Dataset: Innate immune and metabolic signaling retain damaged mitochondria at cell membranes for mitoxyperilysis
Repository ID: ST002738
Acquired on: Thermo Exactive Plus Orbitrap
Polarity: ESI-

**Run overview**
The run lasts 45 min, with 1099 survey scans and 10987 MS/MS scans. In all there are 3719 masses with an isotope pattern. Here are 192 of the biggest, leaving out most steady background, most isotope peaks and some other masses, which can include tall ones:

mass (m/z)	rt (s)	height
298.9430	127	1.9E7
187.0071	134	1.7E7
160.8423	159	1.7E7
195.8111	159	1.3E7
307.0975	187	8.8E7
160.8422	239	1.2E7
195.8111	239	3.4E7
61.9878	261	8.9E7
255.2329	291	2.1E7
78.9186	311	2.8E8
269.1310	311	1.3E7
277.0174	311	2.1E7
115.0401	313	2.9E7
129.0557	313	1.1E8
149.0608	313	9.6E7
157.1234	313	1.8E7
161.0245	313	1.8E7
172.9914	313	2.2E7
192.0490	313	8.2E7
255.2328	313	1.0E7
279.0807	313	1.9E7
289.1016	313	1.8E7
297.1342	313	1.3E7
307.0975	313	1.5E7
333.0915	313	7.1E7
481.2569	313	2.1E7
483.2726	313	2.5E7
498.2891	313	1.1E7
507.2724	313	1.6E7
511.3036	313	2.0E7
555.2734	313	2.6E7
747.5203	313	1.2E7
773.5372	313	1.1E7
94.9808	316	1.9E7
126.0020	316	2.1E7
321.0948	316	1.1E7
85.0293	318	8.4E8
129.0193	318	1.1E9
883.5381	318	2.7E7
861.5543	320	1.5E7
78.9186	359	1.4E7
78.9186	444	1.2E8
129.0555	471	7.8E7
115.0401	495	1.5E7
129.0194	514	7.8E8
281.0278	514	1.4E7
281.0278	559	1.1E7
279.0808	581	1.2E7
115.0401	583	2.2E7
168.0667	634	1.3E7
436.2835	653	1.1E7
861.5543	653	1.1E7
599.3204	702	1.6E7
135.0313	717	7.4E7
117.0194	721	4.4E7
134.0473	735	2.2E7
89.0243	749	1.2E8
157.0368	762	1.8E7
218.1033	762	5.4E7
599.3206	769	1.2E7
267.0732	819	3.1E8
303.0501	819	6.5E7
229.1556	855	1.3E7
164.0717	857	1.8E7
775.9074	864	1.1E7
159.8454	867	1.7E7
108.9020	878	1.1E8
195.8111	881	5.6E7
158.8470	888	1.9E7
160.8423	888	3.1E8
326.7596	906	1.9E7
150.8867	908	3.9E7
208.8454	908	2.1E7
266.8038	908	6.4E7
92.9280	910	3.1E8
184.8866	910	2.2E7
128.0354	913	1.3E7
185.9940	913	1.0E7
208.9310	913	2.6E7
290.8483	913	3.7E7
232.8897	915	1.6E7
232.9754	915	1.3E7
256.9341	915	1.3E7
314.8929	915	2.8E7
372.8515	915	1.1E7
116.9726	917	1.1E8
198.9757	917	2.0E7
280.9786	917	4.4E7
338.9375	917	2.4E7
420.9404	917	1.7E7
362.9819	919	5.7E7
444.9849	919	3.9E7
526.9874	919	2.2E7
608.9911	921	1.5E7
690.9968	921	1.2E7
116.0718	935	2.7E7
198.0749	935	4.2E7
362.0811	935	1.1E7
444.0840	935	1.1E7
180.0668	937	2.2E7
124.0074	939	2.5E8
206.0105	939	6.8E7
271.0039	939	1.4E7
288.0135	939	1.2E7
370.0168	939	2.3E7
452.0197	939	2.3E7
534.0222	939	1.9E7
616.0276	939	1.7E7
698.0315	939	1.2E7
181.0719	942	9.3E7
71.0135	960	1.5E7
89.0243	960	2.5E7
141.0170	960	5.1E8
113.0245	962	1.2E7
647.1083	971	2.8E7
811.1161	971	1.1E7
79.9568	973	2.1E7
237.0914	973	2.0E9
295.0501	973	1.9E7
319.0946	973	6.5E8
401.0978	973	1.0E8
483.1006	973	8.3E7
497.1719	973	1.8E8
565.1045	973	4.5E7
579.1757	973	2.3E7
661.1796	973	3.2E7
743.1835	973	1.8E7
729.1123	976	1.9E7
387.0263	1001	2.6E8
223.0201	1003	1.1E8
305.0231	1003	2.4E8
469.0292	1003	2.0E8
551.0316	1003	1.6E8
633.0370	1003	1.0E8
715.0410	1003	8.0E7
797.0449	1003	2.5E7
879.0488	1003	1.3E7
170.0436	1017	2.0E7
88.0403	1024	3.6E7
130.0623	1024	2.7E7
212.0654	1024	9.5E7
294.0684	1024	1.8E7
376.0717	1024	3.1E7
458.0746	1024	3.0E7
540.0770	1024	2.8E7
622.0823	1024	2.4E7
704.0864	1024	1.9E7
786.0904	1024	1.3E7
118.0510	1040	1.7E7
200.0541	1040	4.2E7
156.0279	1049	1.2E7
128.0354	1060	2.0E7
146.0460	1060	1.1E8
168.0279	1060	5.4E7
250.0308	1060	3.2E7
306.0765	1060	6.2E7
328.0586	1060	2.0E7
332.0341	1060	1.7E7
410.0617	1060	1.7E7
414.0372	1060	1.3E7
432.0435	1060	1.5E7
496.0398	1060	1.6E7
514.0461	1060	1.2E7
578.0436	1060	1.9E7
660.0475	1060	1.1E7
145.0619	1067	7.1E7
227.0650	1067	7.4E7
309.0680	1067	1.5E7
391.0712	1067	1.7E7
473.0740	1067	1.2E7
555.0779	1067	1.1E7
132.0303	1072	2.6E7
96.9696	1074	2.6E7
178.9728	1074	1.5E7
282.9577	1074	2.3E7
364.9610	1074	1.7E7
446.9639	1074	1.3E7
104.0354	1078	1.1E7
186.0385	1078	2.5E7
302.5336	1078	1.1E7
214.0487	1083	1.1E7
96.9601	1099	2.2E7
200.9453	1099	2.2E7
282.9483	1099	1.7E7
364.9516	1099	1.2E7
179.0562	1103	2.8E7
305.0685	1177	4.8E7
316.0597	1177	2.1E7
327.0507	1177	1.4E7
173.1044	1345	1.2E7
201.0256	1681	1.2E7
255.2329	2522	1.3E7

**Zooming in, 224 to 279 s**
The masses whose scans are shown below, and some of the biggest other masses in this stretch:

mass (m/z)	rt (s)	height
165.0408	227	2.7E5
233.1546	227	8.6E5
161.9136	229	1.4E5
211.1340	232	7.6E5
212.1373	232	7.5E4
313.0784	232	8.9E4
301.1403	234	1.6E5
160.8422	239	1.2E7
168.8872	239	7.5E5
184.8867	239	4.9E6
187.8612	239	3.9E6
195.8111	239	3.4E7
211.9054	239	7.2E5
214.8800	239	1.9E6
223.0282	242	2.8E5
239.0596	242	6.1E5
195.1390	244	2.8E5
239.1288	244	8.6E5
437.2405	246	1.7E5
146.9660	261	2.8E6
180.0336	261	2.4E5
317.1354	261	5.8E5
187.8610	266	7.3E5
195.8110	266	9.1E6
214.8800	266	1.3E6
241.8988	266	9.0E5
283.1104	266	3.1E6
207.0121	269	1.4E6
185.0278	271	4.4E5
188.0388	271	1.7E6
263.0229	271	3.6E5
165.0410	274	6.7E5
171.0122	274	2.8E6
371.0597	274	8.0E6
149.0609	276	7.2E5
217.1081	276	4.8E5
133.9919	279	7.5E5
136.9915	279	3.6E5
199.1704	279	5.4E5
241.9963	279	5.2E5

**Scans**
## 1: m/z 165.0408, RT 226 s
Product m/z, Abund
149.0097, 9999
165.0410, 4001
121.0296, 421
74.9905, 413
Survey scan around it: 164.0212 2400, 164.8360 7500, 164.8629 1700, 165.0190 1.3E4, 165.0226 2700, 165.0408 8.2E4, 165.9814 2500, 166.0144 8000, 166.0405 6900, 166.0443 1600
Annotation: Tentative formulas, best first: C6H13OS2-, score 0.28.

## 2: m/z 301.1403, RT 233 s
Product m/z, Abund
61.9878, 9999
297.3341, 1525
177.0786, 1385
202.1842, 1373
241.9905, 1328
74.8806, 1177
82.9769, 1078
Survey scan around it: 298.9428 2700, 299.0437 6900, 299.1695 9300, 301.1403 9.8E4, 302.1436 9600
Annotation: Ion formula probably C13H21N2O6-. This scan alone may not settle the call.

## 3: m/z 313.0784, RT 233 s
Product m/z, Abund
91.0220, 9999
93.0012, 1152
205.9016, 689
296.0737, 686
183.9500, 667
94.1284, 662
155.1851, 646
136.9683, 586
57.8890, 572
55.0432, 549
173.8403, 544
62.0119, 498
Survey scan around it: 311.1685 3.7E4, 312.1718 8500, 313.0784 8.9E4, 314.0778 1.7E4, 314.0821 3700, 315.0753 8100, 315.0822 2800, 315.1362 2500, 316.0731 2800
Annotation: Tentative formulas, best first: C11H21O6S2-, score 0.21; C14H18ClN2O2S-, score 0.09.

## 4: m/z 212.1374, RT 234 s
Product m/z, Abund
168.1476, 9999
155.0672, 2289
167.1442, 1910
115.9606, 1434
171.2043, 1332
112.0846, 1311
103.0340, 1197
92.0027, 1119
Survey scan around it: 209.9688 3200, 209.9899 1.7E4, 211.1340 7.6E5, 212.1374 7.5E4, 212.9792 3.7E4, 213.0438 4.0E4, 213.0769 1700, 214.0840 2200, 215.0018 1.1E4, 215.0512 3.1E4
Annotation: Ion formula C12H19O3-; adduct and structure open. The selected precursor is its M+1 isotope peak.

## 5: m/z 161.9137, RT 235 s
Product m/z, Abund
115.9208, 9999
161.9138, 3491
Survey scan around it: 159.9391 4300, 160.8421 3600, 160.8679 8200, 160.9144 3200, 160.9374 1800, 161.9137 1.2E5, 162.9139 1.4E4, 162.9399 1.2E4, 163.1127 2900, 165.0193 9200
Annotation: Likely inorganic or metal-containing ion.

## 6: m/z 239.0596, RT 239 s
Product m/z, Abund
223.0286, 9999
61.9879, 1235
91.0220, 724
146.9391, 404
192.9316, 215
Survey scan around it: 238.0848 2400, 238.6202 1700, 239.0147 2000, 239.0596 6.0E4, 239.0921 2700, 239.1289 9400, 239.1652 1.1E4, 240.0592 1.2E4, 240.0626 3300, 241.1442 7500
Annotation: Tentative formulas, best first: C8H15O6S-, score 0.46.

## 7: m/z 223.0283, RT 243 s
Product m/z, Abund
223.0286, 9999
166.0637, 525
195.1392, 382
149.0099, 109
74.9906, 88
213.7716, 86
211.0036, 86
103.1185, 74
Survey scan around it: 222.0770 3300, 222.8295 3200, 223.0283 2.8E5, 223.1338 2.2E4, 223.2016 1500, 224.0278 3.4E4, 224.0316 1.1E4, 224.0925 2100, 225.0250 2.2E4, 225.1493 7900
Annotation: Ion formula probably C7H11O6S-. This scan alone may not settle the call.

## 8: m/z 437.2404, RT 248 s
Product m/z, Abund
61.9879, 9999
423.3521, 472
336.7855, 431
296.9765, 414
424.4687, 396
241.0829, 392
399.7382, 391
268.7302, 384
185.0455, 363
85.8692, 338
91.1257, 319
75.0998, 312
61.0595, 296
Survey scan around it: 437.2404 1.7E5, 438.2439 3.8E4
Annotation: Tentative formulas, best first: C21H33N4O6-, score 0.23.

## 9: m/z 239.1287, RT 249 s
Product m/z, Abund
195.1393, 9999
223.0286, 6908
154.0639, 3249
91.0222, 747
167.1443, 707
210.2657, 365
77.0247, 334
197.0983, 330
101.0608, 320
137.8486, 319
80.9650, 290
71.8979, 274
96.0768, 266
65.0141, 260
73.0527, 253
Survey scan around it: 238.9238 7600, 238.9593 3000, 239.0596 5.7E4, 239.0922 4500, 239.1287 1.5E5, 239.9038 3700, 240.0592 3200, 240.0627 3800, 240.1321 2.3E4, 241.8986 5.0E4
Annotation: Ion C13H19O4-, likely [M-H]- of C13H20O4; structure open.
Candidates for C13H20O4 [M-H]-, with the chance of each:
- CC(C)CC(=O)C1=C(O)C(CC(C)C)OC1=O, p=0.20
- other, p=0.80
Fragment ions:
- m/z 154.0639 C8H10O3-•
- m/z 167.1443 C11H19O- loss of C2O3
- m/z 195.1393 C12H19O2- loss of CO2

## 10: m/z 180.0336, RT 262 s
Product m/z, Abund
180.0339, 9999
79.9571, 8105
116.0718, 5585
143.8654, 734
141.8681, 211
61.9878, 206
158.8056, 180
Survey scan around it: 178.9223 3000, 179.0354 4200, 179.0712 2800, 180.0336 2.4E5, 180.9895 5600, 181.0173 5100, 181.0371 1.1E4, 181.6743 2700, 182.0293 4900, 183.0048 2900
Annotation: Ion C5H10NO4S-, likely [M-H]- of C5H11NO4S; structure open.
Candidates for C5H11NO4S [M-H]-, with the chance of each:
- CC(C)C(N)C(=O)S(=O)(=O)O (in silico), p=0.14
- diethylamino(oxo)methanesulfonic acid, CCN(CC)C(=O)S(=O)(=O)O, p=0.13
- Acamprosate, CC(=O)NCCCS(=O)(=O)O, p=0.04
- other, p=0.69
Fragment ions:
- m/z 116.0718 C5H10NO2- loss of O2S
- m/z 180.0339 C5H10NO4S- precursor

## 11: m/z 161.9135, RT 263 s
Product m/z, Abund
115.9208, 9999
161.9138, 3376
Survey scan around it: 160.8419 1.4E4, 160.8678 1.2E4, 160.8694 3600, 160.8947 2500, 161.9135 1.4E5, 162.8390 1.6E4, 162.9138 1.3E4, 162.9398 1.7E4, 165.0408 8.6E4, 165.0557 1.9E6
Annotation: Likely inorganic or metal-containing ion.

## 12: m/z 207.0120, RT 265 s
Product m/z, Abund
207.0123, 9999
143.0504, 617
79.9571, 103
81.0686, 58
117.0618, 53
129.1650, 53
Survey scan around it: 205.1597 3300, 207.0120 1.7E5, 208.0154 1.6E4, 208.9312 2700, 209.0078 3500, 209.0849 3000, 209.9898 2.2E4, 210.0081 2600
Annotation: Ion C10H7O3S-, likely [M-H]- of C10H8O3S; structure open. Class: Naphthalenes.
Candidates for C10H8O3S [M-H]-, with the chance of each:
- 2-Naphthalenesulfonic acid, O=S(=O)(O)c1ccc2ccccc2c1, p=0.48
- 1-naphthalenesulfonate, O=S(=O)(O)c1cccc2ccccc12, p=0.34
- other, p=0.18
Fragment ions:
- m/z 143.0504 C10H7O- loss of O2S
- m/z 207.0123 C10H7O3S- precursor

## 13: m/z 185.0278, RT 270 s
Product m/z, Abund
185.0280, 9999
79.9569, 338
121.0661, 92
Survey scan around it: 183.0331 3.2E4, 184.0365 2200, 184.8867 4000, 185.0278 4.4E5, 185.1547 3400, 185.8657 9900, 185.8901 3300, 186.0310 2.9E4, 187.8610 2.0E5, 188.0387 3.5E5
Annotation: Ion C8H9O3S-, likely [M-H]- of C8H10O3S; structure open. This scan alone may not settle the call.
Candidates for C8H10O3S [M-H]-, with the chance of each:
- 4-ethylphenylsulfonic acid, CCc1ccc(S(=O)(=O)O)cc1, p=0.09
- 2,3-dimethylbenzenesulfonic acid, Cc1cccc(S(=O)(=O)O)c1C, p=0.04
- 2,4-Dimethylbenzenesulfonic acid, Cc1ccc(S(=O)(=O)O)c(C)c1, p=0.04
- other, p=0.83
Fragment ions:
- m/z 121.0661 C8H9O- loss of O2S
- m/z 185.0280 C8H9O3S- precursor

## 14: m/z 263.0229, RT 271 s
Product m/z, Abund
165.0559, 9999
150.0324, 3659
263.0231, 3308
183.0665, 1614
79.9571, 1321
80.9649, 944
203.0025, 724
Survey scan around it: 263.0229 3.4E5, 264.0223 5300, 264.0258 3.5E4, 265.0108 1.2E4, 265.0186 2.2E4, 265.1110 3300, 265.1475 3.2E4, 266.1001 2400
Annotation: Ion C9H11O7S-, likely [M-H]- of C9H12O7S; structure open.
Candidates for C9H12O7S [M-H]-, with the chance of each:
- COc1cc(C(O)CO)ccc1OS(=O)(=O)O, p=0.43
- 3-methoxy-4-hydroxyphenylglycol sulfate, COc1cc(C(CO)OS(=O)(=O)O)ccc1O, p=0.17
- other, p=0.40
Fragment ions:
- m/z 80.9649 HO3S-
- m/z 150.0324 C8H6O3-•
- m/z 165.0559 C9H9O3- loss of H2O4S
- m/z 183.0665 C9H11O4- loss of SO3
- m/z 203.0025 C7H7O5S- loss of C2H4O2
- m/z 263.0231 C9H11O7S- precursor

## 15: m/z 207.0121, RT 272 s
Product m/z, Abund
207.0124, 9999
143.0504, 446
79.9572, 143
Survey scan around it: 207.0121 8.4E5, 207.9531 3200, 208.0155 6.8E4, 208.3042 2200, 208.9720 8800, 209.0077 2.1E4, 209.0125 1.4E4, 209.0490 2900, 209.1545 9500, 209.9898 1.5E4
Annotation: Ion C10H7O3S-, likely [M-H]- of C10H8O3S; structure open.
Candidates for C10H8O3S [M-H]-, with the chance of each:
- 2-Naphthalenesulfonic acid, O=S(=O)(O)c1ccc2ccccc2c1, p=0.49
- 1-naphthalenesulfonate, O=S(=O)(O)c1cccc2ccccc12, p=0.20
- other, p=0.31
Fragment ions:
- m/z 143.0504 C10H7O- loss of O2S
- m/z 207.0124 C10H7O3S- precursor

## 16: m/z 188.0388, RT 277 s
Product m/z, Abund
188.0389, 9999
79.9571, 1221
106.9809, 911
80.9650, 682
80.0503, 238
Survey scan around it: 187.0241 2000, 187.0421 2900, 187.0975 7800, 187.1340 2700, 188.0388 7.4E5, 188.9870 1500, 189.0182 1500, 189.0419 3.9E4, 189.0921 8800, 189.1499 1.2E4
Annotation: Ion C7H10NO3S-, likely [M-H]- of C7H11NO3S; structure open.
Candidates for C7H11NO3S [M-H]-, with the chance of each:
- O=S(=O)(O)CCN1C=CC=CC1, p=0.23
- other, p=0.77
Fragment ions:
- m/z 80.0503 C5H6N-
- m/z 80.9650 HO3S-
- m/z 106.9809 C2H3O3S- loss of C5H7N
- m/z 188.0389 C7H10NO3S- precursor

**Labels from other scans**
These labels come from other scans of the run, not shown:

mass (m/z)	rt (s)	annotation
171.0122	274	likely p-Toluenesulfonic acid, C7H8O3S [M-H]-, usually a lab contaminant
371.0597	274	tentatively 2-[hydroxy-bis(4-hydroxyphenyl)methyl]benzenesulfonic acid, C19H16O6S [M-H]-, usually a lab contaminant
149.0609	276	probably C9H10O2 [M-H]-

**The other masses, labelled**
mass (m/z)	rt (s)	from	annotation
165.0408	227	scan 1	unknown
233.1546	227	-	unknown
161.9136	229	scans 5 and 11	probably an inorganic or metal-containing ion
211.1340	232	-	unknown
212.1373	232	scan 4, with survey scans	probably an isotope peak of 211.1340
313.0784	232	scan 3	unknown
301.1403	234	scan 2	tentatively C13H21N2O6-
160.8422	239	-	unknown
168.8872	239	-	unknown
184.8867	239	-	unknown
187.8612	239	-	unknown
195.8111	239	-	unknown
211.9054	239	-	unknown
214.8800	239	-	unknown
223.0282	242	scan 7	tentatively C7H11O6S-
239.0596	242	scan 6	unknown
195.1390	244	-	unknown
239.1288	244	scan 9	probably C13H20O4 [M-H]-
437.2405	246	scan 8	unknown
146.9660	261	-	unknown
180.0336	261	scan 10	probably C5H11NO4S [M-H]-
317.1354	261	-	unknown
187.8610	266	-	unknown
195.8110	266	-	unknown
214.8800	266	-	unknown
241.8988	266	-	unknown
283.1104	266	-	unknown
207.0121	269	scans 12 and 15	probably C10H8O3S [M-H]-
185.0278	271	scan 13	probably C8H10O3S [M-H]-
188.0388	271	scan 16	probably C7H11NO3S [M-H]-
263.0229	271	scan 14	probably C9H12O7S [M-H]-
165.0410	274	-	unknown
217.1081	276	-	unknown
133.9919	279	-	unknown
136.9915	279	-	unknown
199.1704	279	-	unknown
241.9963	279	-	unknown